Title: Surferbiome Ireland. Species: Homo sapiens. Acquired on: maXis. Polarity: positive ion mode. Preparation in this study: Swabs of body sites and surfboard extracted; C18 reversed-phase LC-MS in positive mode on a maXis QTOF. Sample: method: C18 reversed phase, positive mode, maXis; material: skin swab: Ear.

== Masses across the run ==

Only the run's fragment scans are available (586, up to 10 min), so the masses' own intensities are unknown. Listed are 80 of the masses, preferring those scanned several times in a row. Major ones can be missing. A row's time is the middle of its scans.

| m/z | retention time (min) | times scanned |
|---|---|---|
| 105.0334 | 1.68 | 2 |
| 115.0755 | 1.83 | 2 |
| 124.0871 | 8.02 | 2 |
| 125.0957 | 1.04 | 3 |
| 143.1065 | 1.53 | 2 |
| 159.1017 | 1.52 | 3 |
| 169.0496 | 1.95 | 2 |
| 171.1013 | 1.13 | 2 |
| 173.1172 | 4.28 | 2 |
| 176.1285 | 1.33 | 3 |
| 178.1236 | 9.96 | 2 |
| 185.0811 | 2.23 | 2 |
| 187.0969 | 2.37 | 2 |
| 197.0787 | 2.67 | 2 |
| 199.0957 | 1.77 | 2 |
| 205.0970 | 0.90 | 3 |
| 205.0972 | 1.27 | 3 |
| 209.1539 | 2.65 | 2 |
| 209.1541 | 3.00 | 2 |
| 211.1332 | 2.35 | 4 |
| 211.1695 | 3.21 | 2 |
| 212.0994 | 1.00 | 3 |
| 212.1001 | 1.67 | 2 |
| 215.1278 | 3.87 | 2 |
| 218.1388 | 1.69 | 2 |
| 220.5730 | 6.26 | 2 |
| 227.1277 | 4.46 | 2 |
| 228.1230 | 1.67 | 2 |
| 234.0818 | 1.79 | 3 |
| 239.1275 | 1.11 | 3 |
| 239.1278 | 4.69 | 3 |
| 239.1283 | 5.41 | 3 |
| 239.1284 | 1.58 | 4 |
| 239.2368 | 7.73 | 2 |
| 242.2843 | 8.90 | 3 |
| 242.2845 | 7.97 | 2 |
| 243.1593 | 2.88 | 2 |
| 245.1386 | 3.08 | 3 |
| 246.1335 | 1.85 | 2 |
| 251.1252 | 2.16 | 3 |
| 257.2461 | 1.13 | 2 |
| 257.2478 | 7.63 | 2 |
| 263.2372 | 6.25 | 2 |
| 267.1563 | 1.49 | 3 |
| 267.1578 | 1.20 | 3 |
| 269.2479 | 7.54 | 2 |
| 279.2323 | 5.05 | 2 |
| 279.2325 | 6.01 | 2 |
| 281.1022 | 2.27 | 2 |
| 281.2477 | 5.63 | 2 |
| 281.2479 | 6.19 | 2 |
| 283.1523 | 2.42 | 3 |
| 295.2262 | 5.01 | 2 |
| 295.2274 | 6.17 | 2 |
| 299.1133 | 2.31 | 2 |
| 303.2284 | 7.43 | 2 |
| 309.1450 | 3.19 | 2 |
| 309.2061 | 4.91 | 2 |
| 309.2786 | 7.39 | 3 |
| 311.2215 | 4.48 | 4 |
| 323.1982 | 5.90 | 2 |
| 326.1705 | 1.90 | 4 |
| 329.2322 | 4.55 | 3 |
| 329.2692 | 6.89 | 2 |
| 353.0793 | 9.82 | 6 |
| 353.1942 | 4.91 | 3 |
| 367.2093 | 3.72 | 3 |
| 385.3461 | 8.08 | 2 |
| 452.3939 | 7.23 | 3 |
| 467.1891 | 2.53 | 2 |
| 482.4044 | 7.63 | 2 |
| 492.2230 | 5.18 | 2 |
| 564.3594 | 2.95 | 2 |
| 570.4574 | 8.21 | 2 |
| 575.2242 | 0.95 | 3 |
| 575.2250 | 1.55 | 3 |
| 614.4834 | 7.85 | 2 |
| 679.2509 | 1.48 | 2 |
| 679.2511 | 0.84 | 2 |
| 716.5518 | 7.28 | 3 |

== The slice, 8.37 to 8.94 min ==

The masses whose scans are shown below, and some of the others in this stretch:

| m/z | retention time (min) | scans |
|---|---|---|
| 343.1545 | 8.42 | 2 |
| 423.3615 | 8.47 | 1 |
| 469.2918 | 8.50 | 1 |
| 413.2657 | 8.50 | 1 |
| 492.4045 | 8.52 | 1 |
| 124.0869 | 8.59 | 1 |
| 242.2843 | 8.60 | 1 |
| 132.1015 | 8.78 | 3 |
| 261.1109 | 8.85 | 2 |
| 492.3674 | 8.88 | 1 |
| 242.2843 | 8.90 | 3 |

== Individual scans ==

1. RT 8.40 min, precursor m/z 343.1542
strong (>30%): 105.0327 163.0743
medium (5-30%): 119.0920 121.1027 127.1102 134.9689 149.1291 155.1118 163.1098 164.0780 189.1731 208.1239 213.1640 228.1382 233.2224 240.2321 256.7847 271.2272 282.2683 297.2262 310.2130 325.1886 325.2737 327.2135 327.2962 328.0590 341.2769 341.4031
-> Likely Di(propylene glycol) dibenzoate, CC(COCC(C)OC(=O)c1ccccc1)OC(=O)c1ccccc1 or a close isomer (C20H22O5, [M+H]+).

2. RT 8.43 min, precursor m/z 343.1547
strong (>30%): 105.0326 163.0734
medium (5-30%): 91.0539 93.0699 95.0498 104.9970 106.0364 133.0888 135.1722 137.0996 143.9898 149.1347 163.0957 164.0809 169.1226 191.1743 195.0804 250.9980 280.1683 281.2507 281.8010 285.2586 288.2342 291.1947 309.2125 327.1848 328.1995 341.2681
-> Composition C20H23O5+; not identified further. Much of the strong signal is not assigned to this ion.

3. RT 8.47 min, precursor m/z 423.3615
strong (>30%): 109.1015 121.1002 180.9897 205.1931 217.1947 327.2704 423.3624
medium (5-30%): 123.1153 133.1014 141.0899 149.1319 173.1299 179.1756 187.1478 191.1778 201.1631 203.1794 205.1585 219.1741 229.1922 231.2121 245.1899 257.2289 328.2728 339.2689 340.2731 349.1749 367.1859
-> C30H47O+; most likely C30H46O as [M+H]+. No structure assigned. Confidence 0.78.
Annotated peaks: 109.1015 = C8H13+; 121.1002 = C9H13+; 133.1014 = C10H13+; 149.1319 = C11H17+; 187.1478 = C14H19+; 201.1631 = C15H21+; 203.1794 = C15H23+; 205.1585 = C14H21O+; 217.1947 = C16H25+; 219.1741 = C15H23O+; 231.2121 = C17H27+ (loss of C13H20O); 245.1899 = C17H25O+ (loss of C13H22); 327.2704 = C23H35O+ (loss of C7H12); 339.2689 = C24H35O+ (loss of C6H12); 423.3624 = C30H47O+ precursor

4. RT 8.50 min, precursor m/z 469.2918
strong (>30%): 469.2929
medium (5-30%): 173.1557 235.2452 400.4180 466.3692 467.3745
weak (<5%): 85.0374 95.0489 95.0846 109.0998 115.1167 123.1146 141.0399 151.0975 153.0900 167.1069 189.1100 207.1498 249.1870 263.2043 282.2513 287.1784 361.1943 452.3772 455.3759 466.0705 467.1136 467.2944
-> Ion formula probably C27H42NaO5+. This ion alone may not settle the call.

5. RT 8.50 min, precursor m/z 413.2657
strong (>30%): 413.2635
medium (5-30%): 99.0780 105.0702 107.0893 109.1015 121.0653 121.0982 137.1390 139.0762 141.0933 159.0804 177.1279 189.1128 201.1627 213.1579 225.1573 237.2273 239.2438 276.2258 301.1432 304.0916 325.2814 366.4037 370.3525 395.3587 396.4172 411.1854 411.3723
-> Ion formula probably C24H38NaO4+. This scan alone may not settle the call.

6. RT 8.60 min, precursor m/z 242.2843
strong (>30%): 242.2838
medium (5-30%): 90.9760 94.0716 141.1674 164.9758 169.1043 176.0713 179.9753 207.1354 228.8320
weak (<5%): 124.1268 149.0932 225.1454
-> Ion formula probably C16H36N+.

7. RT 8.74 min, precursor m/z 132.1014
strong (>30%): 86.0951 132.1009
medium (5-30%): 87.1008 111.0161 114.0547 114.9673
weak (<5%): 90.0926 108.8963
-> Composition C6H14NO2+; not identified further. This scan alone may not settle the call.

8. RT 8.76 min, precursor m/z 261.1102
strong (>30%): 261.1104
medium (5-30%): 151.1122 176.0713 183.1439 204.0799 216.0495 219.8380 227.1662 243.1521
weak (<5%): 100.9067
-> Composition C13H18NaO4+; not identified further. This ion alone may not settle the call.

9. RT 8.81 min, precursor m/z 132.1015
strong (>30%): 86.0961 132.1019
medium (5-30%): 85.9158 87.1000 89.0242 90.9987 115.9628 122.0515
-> Composition C6H14NO2+; not identified further. This scan alone may not settle the call.

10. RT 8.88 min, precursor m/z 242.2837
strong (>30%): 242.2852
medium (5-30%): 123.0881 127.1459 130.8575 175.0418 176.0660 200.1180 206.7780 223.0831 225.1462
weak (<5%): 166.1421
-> Ion formula probably C16H36N+. This scan alone may not settle the call.

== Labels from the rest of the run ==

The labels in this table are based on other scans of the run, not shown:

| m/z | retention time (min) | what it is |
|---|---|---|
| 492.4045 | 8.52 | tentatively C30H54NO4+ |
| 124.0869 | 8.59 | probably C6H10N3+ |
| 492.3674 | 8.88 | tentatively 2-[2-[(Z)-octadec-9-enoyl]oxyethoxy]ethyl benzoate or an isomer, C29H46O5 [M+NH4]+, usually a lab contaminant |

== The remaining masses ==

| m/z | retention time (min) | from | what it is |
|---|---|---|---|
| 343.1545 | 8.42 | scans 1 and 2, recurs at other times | likely Di(propylene glycol) dibenzoate or an isomer, C20H22O5 [M+H]+, usually a lab contaminant (perhaps background, or a peak's tail) |
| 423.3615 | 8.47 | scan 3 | probably C30H46O [M+H]+ |
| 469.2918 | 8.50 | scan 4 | tentatively C27H42NaO5+ |
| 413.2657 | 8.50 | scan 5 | tentatively C24H38NaO4+ |
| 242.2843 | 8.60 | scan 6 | tentatively C16H36N+ |
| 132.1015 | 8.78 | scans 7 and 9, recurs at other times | probably C6H14NO2+ (perhaps background, or a peak's tail) |
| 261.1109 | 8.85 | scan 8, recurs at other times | probably C13H18NaO4+ (perhaps background, or a peak's tail) |
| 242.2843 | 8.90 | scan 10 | tentatively C16H36N+ |